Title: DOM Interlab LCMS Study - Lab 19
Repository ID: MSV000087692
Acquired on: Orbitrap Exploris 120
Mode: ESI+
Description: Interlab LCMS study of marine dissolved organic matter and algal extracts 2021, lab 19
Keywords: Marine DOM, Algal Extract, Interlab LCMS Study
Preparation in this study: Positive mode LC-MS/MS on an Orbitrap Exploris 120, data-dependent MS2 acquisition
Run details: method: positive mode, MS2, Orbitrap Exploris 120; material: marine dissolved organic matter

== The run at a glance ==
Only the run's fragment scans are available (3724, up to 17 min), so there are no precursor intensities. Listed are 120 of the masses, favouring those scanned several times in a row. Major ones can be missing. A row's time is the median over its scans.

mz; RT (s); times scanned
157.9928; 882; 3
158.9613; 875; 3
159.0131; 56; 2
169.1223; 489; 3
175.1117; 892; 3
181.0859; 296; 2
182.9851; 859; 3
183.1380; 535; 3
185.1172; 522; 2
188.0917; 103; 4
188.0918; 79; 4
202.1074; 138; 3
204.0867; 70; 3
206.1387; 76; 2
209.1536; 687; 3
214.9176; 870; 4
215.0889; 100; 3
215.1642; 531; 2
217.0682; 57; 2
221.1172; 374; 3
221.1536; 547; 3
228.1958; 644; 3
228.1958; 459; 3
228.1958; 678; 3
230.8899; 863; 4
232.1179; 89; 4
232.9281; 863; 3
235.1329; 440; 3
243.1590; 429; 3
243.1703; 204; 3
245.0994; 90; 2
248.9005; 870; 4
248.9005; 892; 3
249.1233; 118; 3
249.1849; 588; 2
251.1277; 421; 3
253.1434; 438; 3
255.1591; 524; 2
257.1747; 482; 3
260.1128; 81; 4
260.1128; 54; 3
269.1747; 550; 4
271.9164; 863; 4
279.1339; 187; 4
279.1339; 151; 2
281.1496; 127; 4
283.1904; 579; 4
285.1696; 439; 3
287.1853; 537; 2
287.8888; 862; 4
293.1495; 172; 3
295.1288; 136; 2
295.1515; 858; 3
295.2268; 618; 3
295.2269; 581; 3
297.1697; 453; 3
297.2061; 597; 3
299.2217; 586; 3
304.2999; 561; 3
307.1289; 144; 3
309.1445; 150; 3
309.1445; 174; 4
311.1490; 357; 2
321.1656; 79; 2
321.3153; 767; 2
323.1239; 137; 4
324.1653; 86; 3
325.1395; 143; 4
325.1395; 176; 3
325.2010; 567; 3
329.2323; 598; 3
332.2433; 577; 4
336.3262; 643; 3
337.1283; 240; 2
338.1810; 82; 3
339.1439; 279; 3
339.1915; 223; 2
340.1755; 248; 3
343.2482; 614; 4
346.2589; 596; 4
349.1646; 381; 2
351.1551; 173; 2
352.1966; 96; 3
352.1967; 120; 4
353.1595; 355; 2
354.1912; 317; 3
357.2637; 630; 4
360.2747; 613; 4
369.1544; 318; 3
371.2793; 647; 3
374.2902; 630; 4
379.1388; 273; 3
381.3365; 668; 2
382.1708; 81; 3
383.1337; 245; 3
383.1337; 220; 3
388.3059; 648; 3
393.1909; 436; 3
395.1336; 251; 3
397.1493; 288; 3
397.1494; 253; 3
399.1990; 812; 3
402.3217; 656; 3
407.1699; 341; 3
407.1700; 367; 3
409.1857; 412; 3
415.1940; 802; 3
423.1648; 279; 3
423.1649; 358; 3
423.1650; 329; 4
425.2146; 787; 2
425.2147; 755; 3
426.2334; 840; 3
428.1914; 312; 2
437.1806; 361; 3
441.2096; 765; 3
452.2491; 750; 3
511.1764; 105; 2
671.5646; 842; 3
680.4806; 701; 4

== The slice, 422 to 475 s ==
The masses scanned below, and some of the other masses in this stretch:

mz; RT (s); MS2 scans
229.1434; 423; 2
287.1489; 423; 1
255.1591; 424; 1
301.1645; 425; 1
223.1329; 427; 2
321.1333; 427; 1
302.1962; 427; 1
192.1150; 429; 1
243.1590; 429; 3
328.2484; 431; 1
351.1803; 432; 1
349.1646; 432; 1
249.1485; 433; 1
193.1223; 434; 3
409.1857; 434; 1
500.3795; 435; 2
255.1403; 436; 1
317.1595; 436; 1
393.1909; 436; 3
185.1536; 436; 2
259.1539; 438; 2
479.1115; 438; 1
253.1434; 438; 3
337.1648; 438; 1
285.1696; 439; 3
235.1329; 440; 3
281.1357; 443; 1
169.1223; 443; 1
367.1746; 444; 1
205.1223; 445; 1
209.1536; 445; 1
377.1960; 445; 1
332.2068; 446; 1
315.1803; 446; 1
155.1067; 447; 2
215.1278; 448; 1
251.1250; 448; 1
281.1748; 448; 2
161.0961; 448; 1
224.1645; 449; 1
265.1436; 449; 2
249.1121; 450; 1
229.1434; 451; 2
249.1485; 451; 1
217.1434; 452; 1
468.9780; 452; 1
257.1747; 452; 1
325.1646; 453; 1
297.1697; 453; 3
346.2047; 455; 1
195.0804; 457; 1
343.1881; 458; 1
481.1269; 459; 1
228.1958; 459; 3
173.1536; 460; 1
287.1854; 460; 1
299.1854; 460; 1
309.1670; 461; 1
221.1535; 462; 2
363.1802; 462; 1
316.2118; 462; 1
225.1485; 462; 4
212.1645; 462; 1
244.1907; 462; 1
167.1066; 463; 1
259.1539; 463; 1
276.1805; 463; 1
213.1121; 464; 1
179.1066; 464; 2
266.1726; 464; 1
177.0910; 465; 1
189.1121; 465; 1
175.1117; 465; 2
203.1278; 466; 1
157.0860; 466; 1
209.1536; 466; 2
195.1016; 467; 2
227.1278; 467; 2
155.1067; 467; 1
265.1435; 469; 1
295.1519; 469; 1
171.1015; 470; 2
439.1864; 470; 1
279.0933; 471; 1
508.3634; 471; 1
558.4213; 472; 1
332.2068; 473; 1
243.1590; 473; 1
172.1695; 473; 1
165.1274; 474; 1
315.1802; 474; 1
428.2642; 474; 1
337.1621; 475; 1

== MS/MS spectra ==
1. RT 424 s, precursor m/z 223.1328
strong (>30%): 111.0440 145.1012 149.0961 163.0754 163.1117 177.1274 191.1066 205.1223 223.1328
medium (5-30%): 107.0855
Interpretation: Composition C13H19O3+; not identified further. A better scan would help confirm this.
Peaks: 107.0855 = C8H11+; 111.0440 = C6H7O2+; 145.1012 = C11H13+; 149.0961 = C10H13O+; 163.0754 = C10H11O2+; 163.1117 = C11H15O+; 177.1274 = C12H17O+; 191.1066 = C12H15O2+; 205.1223 = C13H17O2+; 223.1328 = precursor

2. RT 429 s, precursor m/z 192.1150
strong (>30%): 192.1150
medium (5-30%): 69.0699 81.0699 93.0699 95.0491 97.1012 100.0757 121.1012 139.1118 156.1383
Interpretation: Losses from the precursor: HCl to 156.1383. By mass alone: 156.1383 C9H18NO+, 139.1118 C9H15O+, 100.0757 C5H10NO+, 97.1012 C7H13+, 95.0491 C6H7O+, 93.0699 C7H9+, 81.0699 C6H9+, 69.0699 C5H9+.

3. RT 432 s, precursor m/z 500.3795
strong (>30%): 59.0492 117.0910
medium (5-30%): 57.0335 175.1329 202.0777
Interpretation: [M+NH4]+ of C24H50O9; best candidate, uncertain: PPG (8), CC(O)COC(C)COC(C)COC(C)COC(C)COC(C)COC(C)COC(C)CO. Likely class: Organooxygen compounds.
Structure candidates for C24H50O9 [M+NH4]+, most likely first: PPG (8), CC(O)COC(C)COC(C)COC(C)COC(C)COC(C)COC(C)COC(C)CO, p=70%; CC(O)COC(C)COC(C)COC(C)COCC(C)OCC(C)OCC(C)OCC(C)O, p=6%; not listed, p=24%
Peaks: 57.0335 = C3H5O+; 59.0492 = C3H7O+; 117.0910 = C6H13O2+; 175.1329 = C9H19O3+

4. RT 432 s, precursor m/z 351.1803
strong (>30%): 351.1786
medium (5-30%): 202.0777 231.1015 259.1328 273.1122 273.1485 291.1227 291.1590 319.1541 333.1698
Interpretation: Tentative composition C19H27O6+. This spectrum alone may not be enough to confirm it.
Peaks: 231.1015 = C14H15O3+; 259.1328 = C16H19O3+; 273.1122 = C16H17O4+; 273.1485 = C17H21O3+; 291.1227 = C16H19O5+; 291.1590 = C17H23O4+; 319.1541 = C18H23O5+; 333.1698 = C19H25O5+; 351.1786 = precursor

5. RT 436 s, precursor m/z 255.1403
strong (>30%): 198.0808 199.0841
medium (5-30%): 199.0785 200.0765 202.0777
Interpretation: Tentative composition C14H21O4+. What was isolated is the M+2 isotope of that ion.

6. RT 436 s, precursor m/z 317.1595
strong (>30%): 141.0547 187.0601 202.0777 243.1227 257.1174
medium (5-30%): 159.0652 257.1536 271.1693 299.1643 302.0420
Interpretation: Ion C15H25O7+, likely [M+H]+ of C15H24O7; structure open.
Peaks: 141.0547 = C7H9O3+; 159.0652 = C7H11O4+; 187.0601 = C8H11O5+; 243.1227 = C12H19O5+

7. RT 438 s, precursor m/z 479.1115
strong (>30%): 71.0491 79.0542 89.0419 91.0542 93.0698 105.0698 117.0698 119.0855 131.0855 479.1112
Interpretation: By mass alone: 131.0855 C10H11+, 119.0855 C9H11+, 117.0698 C9H9+, 105.0698 C8H9+, 93.0698 C7H9+, 91.0542 C7H7+, 79.0542 C6H7+, 71.0491 C4H7O+. Commonly read as 91.0542 (benzyl or tropylium), though other structures fit. Ranked ion formulas (unconfirmed): C21H23N2O9S+ 0.40.

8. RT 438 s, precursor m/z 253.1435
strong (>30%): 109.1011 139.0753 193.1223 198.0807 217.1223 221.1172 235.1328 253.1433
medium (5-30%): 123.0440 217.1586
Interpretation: Ion C14H21O4+, likely [M+H]+ of C14H20O4; structure open.
Peaks: 109.1011 = C8H13+; 123.0440 = C7H7O2+; 139.0753 = C8H11O2+; 193.1223 = C12H17O2+; 217.1223 = C14H17O2+; 221.1172 = C13H17O3+; 235.1328 = C14H19O3+; 253.1433 = precursor

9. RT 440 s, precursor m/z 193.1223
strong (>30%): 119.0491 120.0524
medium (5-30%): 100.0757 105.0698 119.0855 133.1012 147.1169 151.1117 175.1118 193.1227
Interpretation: Composition C12H17O2+; not identified further.

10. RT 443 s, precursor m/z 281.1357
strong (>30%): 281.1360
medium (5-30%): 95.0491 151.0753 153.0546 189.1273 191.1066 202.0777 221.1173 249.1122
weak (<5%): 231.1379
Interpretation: Tentative composition C13H22NaO5+. Another ion of the same compound would help confirm this.
Peaks: 95.0491 = C6H7O+; 151.0753 = C9H11O2+; 153.0546 = C8H9O3+; 189.1273 = C13H17O+; 191.1066 = C12H15O2+; 221.1173 = C13H17O3+; 281.1360 = precursor

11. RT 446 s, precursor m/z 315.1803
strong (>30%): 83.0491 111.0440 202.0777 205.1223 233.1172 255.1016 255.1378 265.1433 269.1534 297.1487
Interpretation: Tentative composition C16H27O6+.
Peaks: 83.0491 = C5H7O+; 111.0440 = C6H7O2+; 205.1223 = C13H17O2+; 233.1172 = C14H17O3+; 265.1433 = C15H21O4+

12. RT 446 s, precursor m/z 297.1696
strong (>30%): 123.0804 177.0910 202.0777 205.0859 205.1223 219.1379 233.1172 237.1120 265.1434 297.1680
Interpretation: Ion C16H25O5+, likely [M+H]+ of C16H24O5; structure open.
Peaks: 177.0910 = C11H13O2+; 205.1223 = C13H17O2+; 219.1379 = C14H19O2+; 233.1172 = C14H17O3+; 237.1120 = C13H17O4+; 265.1434 = C15H21O4+; 297.1680 = precursor

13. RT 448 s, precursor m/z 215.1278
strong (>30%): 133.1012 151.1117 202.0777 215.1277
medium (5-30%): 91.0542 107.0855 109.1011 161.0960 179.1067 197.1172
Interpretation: Tentatively the lipid FA 11:2;O2 (C11H18O4, [M+H]+).
Peaks: 91.0542 = C7H7+; 107.0855 = C8H11+; 109.1011 = C8H13+; 133.1012 = C10H13+; 151.1117 = C10H15O+; 161.0960 = C11H13O+; 179.1067 = C11H15O2+; 197.1172 = C11H17O3+; 215.1277 = precursor

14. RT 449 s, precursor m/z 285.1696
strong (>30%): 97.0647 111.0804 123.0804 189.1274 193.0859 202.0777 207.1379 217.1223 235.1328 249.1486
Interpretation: Ion C15H25O5+, likely [M+H]+ of C15H24O5; structure open.
Peaks: 97.0647 = C6H9O+; 111.0804 = C7H11O+; 189.1274 = C13H17O+; 207.1379 = C13H19O2+; 217.1223 = C14H17O2+; 235.1328 = C14H19O3+; 249.1486 = C15H21O3+

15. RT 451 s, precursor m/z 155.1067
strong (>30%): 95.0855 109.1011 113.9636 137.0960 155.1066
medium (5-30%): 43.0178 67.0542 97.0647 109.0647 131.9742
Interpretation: Composition C9H15O2+; not identified further. A better scan would help confirm this.
Peaks: 43.0178 = C2H3O+; 67.0542 = C5H7+; 95.0855 = C7H11+; 97.0647 = C6H9O+; 109.0647 = C7H9O+; 109.1011 = C8H13+; 155.1066 = precursor

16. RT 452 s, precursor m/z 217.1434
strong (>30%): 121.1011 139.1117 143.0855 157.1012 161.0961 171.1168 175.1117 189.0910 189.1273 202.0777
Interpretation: Ion C11H21O4+, likely [M+H]+ of C11H20O4; structure open.

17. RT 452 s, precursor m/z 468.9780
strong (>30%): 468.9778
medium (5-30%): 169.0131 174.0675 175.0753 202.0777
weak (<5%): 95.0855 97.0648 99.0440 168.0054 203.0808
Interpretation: By mass alone: 99.0440 C5H7O2+, 97.0648 C6H9O+, 95.0855 C7H11+.

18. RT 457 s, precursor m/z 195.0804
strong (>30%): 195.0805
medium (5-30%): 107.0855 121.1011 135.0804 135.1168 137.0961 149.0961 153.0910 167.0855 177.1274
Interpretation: Tentative composition C14H11O+.

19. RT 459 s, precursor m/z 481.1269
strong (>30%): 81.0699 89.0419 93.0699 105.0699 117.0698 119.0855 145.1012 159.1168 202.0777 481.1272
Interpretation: By mass alone: 159.1168 C12H15+, 145.1012 C11H13+, 119.0855 C9H11+, 117.0698 C9H9+, 105.0699 C8H9+, 93.0699 C7H9+, 81.0699 C6H9+. Ranked ion formulas (unconfirmed): C21H30BrN4O2S+ 0.13.

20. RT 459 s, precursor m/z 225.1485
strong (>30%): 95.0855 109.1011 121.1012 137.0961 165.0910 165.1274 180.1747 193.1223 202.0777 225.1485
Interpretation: Ion C13H21O3+, likely [M+H]+ of C13H20O3; structure open.
Peaks: 95.0855 = C7H11+; 109.1011 = C8H13+; 165.0910 = C10H13O2+; 165.1274 = C11H17O+; 193.1223 = C12H17O2+; 225.1485 = precursor

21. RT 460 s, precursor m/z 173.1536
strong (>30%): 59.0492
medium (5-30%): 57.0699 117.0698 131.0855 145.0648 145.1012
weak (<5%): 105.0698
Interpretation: Ion C10H21O2+, likely [M+H]+ of C10H20O2; structure open.
Structure candidates for C10H20O2 [M+H]+, most likely first: Heptanal propyleneglycol acetal, CCCCCCC1OCC(C)O1, p=18%; 2,4-dimethyl-2-pentyl-1,3-dioxolane, CCCCCC1(C)OCC(C)O1, p=5%; not listed, p=77%
Peaks: 57.0699 = C4H9+; 59.0492 = C3H7O+

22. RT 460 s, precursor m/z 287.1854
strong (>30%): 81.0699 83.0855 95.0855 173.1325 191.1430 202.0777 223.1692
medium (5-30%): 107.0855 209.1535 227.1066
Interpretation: Ion C15H27O5+, likely [M+H]+ of C15H26O5; structure open.
Peaks: 81.0699 = C6H9+; 83.0855 = C6H11+; 95.0855 = C7H11+; 107.0855 = C8H11+; 173.1325 = C13H17+; 191.1430 = C13H19O+; 209.1535 = C13H21O2+; 223.1692 = C14H23O2+

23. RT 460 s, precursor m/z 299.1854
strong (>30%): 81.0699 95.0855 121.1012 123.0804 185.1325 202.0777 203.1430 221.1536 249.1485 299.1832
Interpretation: Ion C16H27O5+, likely [M+H]+ of C16H26O5; structure open.
Peaks: 81.0699 = C6H9+; 95.0855 = C7H11+; 185.1325 = C14H17+; 203.1430 = C14H19O+; 221.1536 = C14H21O2+; 249.1485 = C15H21O3+; 299.1832 = precursor

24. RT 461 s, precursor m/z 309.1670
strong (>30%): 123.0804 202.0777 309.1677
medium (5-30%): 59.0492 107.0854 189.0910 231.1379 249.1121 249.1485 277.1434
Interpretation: Appears at about the same time as scan 22, and together they fit one molecule, C15H26O5, as [M+H]+ there and [M+Na]+ here. So this ion is probably C15H26NaO5+.
Peaks: 59.0492 = C3H7O+; 107.0854 = C8H11+; 189.0910 = C12H13O2+; 231.1379 = C15H19O2+; 249.1485 = C15H21O3+; 309.1677 = precursor

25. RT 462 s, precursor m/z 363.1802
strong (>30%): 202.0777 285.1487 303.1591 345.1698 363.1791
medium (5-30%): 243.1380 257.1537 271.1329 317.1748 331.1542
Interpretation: Ion C20H27O6+, likely [M+H]+ of C20H26O6; structure open.
Peaks: 243.1380 = C16H19O2+; 257.1537 = C17H21O2+; 271.1329 = C17H19O3+; 285.1487 = C18H21O3+; 303.1591 = C18H23O4+; 317.1748 = C19H25O4+; 331.1542 = C19H23O5+; 345.1698 = C20H25O5+; 363.1791 = precursor

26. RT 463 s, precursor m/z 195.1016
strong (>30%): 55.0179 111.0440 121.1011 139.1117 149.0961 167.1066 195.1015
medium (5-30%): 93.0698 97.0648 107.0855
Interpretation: Composition C11H15O3+; not identified further.
Peaks: 55.0179 = C3H3O+; 93.0698 = C7H9+; 97.0648 = C6H9O+; 107.0855 = C8H11+; 111.0440 = C6H7O2+; 139.1117 = C9H15O+; 149.0961 = C10H13O+; 167.1066 = C10H15O2+; 195.1015 = precursor

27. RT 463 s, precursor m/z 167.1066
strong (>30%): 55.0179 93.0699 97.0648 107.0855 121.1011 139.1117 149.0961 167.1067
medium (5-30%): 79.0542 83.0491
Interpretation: Composition C10H15O2+; not identified further.
Peaks: 55.0179 = C3H3O+; 79.0542 = C6H7+; 83.0491 = C5H7O+; 93.0699 = C7H9+; 97.0648 = C6H9O+; 107.0855 = C8H11+; 139.1117 = C9H15O+; 149.0961 = C10H13O+; 167.1067 = precursor

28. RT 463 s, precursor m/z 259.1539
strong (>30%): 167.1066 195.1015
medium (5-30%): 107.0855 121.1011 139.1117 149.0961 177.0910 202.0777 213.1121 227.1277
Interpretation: [M+H]+ of C13H22O5; a weak lead is dimethyl 4-oxoundecanedioate, COC(=O)CCCCCCC(=O)CCC(=O)OC or something close to it.
Structure candidates for C13H22O5 [M+H]+, most likely first: dimethyl 4-oxoundecanedioate, COC(=O)CCCCCCC(=O)CCC(=O)OC, p=14%; not listed, p=86%
Peaks: 107.0855 = C8H11+; 139.1117 = C9H15O+; 149.0961 = C10H13O+; 167.1066 = C10H15O2+; 177.0910 = C11H13O2+; 195.1015 = C11H15O3+; 213.1121 = C11H17O4+; 227.1277 = C12H19O4+

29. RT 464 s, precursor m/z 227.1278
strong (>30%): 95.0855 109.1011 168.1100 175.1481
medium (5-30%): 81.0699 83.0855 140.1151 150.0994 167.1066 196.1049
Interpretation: Ion C12H19O4+, likely [M+H]+ of C12H18O4; structure open. Much of the strong signal is not assigned to this ion.

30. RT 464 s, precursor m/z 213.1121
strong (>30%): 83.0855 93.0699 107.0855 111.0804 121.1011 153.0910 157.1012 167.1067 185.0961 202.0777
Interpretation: Composition C11H17O4+; not identified further.
Peaks: 83.0855 = C6H11+; 93.0699 = C7H9+; 107.0855 = C8H11+; 111.0804 = C7H11O+; 153.0910 = C9H13O2+; 167.1067 = C10H15O2+

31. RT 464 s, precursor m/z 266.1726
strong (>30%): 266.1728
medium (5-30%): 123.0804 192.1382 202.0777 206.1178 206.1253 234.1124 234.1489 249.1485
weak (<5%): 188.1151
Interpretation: Composition C13H25NNaO3+; not identified further. Another ion of the same compound would help confirm this.

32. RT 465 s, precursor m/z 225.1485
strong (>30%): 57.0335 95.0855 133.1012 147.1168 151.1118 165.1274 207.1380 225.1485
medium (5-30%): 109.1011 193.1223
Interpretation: Ion C13H21O3+, likely [M+H]+ of C13H20O3; structure open.
Peaks: 57.0335 = C3H5O+; 95.0855 = C7H11+; 109.1011 = C8H13+; 133.1012 = C10H13+; 147.1168 = C11H15+; 151.1118 = C10H15O+; 165.1274 = C11H17O+; 193.1223 = C12H17O2+; 207.1380 = C13H19O2+; 225.1485 = precursor

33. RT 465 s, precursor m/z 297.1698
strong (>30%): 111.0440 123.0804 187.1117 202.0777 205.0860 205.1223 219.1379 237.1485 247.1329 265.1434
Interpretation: Composition C16H25O5+; not identified further.
Peaks: 111.0440 = C6H7O2+; 187.1117 = C13H15O+; 205.1223 = C13H17O2+; 219.1379 = C14H19O2+; 237.1485 = C14H21O3+; 247.1329 = C15H19O3+; 265.1434 = C15H21O4+

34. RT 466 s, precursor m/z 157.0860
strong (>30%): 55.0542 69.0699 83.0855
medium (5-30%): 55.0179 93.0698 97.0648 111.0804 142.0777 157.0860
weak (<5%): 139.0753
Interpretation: Composition C8H13O3+; not identified further. Possibly formed in the source.
Peaks: 55.0179 = C3H3O+; 55.0542 = C4H7+; 69.0699 = C5H9+; 83.0855 = C6H11+; 93.0698 = C7H9+; 97.0648 = C6H9O+; 111.0804 = C7H11O+; 139.0753 = C8H11O2+; 157.0860 = precursor

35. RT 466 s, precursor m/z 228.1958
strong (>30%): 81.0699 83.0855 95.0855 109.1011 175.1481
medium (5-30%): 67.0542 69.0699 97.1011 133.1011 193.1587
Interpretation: Composition C13H26NO2+; not identified further.
Peaks: 67.0542 = C5H7+; 69.0699 = C5H9+; 81.0699 = C6H9+; 83.0855 = C6H11+; 95.0855 = C7H11+; 97.1011 = C7H13+; 109.1011 = C8H13+; 133.1011 = C10H13+; 175.1481 = C13H19+; 193.1587 = C13H21O+

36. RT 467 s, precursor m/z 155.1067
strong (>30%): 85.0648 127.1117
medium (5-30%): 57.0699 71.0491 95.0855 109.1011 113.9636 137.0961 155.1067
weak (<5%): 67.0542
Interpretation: Composition C9H15O2+; not identified further.
Peaks: 57.0699 = C4H9+; 67.0542 = C5H7+; 71.0491 = C4H7O+; 85.0648 = C5H9O+; 95.0855 = C7H11+; 109.1011 = C8H13+; 127.1117 = C8H15O+; 155.1067 = precursor

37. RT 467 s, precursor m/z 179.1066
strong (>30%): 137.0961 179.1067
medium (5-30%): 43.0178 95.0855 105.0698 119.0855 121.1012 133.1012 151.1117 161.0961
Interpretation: Composition C11H15O2+; not identified further. Likely class: Organooxygen compounds.
Peaks: 43.0178 = C2H3O+; 95.0855 = C7H11+; 105.0698 = C8H9+; 119.0855 = C9H11+; 133.1012 = C10H13+; 151.1117 = C10H15O+; 161.0961 = C11H13O+; 179.1067 = precursor

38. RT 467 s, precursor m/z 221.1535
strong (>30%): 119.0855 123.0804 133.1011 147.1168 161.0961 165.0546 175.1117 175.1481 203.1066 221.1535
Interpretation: Composition C14H21O2+; not identified further.
Peaks: 119.0855 = C9H11+; 133.1011 = C10H13+; 147.1168 = C11H15+; 161.0961 = C11H13O+; 175.1117 = C12H15O+; 175.1481 = C13H19+; 221.1535 = precursor

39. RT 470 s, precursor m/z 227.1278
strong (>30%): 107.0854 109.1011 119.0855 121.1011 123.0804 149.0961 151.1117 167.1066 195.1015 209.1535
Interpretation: Ion C12H19O4+, likely [M+H]+ of C12H18O4; structure open.
Peaks: 107.0854 = C8H11+; 109.1011 = C8H13+; 119.0855 = C9H11+; 149.0961 = C10H13O+; 151.1117 = C10H15O+; 167.1066 = C10H15O2+; 195.1015 = C11H15O3+

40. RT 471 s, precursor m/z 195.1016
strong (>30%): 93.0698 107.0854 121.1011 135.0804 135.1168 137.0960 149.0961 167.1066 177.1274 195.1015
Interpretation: Composition C11H15O3+; not identified further.
Peaks: 93.0698 = C7H9+; 107.0854 = C8H11+; 135.0804 = C9H11O+; 149.0961 = C10H13O+; 167.1066 = C10H15O2+; 195.1015 = precursor

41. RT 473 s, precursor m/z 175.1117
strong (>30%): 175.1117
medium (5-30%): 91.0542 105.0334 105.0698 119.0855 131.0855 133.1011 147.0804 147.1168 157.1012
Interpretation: Composition C12H15O+; not identified further.
Peaks: 91.0542 = C7H7+; 105.0334 = C7H5O+; 105.0698 = C8H9+; 119.0855 = C9H11+; 131.0855 = C10H11+; 133.1011 = C10H13+; 147.0804 = C10H11O+; 147.1168 = C11H15+; 157.1012 = C12H13+; 175.1117 = precursor

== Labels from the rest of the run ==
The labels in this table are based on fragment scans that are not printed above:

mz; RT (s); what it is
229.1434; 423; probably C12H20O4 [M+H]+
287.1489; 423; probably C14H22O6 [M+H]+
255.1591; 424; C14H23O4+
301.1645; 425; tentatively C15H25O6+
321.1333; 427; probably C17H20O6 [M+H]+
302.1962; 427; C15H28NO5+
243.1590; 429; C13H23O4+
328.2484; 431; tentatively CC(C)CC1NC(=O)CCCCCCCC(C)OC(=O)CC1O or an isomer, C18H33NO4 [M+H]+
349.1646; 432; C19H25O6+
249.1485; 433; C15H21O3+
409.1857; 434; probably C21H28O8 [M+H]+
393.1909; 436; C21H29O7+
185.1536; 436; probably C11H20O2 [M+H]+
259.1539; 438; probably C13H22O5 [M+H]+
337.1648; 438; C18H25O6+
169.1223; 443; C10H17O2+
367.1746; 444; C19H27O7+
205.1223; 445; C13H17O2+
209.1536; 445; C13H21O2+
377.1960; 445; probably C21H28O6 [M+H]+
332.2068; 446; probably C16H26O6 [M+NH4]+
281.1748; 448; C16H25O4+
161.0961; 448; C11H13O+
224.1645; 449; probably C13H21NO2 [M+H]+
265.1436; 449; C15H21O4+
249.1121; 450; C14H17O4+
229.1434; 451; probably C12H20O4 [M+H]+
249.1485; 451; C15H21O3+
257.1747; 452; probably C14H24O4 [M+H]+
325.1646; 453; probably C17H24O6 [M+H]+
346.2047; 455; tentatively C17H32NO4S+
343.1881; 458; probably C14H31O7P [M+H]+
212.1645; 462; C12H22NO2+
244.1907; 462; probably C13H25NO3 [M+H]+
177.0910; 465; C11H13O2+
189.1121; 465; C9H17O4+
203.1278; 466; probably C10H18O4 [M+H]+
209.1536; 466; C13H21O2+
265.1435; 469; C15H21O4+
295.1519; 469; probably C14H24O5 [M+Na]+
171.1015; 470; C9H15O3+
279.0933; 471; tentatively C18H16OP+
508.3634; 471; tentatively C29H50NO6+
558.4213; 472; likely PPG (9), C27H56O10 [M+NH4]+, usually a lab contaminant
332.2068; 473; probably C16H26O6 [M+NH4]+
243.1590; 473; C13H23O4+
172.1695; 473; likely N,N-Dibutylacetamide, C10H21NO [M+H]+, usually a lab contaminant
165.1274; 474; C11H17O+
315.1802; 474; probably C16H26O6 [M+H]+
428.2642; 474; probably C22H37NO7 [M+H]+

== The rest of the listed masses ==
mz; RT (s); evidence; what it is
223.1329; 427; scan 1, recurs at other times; probably C13H19O3+ (perhaps background, or a peak's tail)
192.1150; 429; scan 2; unassigned
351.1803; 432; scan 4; tentatively C19H27O6+
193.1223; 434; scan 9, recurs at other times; probably C12H17O2+ (perhaps background, or a peak's tail)
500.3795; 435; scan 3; tentatively PPG (8), C24H50O9 [M+NH4]+, usually a lab contaminant
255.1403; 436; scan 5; perhaps an isotope peak of C14H21O4+
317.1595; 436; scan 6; probably C15H24O7 [M+H]+
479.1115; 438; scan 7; unassigned
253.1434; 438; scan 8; probably C14H20O4 [M+H]+
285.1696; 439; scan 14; probably C15H24O5 [M+H]+
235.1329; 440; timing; probably [M+H-H2O]+ of the molecule that gives 253.1434 (C14H20O4)
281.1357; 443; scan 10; tentatively C13H22NaO5+
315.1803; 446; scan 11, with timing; probably [M+H]+ of the molecule that gives 332.2068 (C16H26O6)
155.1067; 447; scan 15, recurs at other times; probably C9H15O2+ (perhaps background, or a peak's tail)
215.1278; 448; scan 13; tentatively FA 11:2;O2, C11H18O4 [M+H]+
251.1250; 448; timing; probably [M+Na]+ of the molecule that gives 229.1434 (C12H20O4)
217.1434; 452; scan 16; probably C11H20O4 [M+H]+
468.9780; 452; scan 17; unassigned
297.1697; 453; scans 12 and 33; probably C16H24O5 [M+H]+
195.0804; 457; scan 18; tentatively C14H11O+
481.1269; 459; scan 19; unassigned
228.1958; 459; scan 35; C13H26NO2+
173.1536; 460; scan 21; probably C10H20O2 [M+H]+
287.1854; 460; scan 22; probably C15H26O5 [M+H]+
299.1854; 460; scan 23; probably C16H26O5 [M+H]+
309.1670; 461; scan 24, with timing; probably [M+Na]+ of the molecule that gives 287.1854 (C15H26O5)
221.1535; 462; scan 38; C14H21O2+
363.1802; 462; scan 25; probably C20H26O6 [M+H]+
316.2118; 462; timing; probably [M+NH4]+ of the molecule that gives 299.1854 (C16H26O5)
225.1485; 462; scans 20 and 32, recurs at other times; probably C13H20O3 [M+H]+ (perhaps background, or a peak's tail)
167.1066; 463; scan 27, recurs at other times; C10H15O2+ (perhaps background, or a peak's tail)
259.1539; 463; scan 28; tentatively dimethyl 4-oxoundecanedioate or an isomer, C13H22O5 [M+H]+
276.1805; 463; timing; probably [M+NH4]+ of the molecule that gives 259.1539 (tentatively dimethyl 4-oxoundecanedioate or an isomer)
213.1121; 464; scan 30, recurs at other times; C11H17O4+ (perhaps background, or a peak's tail)
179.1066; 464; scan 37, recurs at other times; C11H15O2+ (perhaps background, or a peak's tail)
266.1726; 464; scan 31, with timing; probably [M+Na]+ of the molecule that gives 244.1907 (C13H25NO3)
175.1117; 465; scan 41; C12H15O+
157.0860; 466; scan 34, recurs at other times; C8H13O3+ (perhaps background, or a peak's tail)
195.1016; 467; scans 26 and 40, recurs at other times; C11H15O3+ (perhaps background, or a peak's tail)
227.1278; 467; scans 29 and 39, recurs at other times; probably C12H18O4 [M+H]+ (the spectrum may be mixed) (perhaps background, or a peak's tail)
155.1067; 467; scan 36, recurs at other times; C9H15O2+ (perhaps background, or a peak's tail)
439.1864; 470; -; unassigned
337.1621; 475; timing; probably [M+Na]+ of the molecule that gives 315.1802 (C16H26O6)

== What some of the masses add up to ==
- At 438 s, 2 masses probably come from one molecule, C14H20O4: 253.1434 [M+H]+ and 235.1329 [M+H-H2O]+.
- At 446 s, 2 masses probably come from one molecule, C16H26O6: 332.2068 [M+NH4]+ and 315.1803 [M+H]+.
- At 451 s, 2 masses probably come from one molecule, C12H20O4: 229.1434 [M+H]+ and 251.1250 [M+Na]+.
- At 460 s, 2 masses probably come from one molecule, C15H26O5: 287.1854 [M+H]+ and 309.1670 [M+Na]+.
- At 460 s, 2 masses probably come from one molecule, C16H26O5: 299.1854 [M+H]+ and 316.2118 [M+NH4]+.
- At 462 s, 2 masses probably come from one molecule, C13H25NO3: 244.1907 [M+H]+ and 266.1726 [M+Na]+.
- At 463 s, 2 masses probably come from one molecule, tentatively dimethyl 4-oxoundecanedioate or an isomer (C13H22O5): 259.1539 [M+H]+ and 276.1805 [M+NH4]+.
- At 474 s, 2 masses probably come from one molecule, C16H26O6: 315.1802 [M+H]+ and 337.1621 [M+Na]+.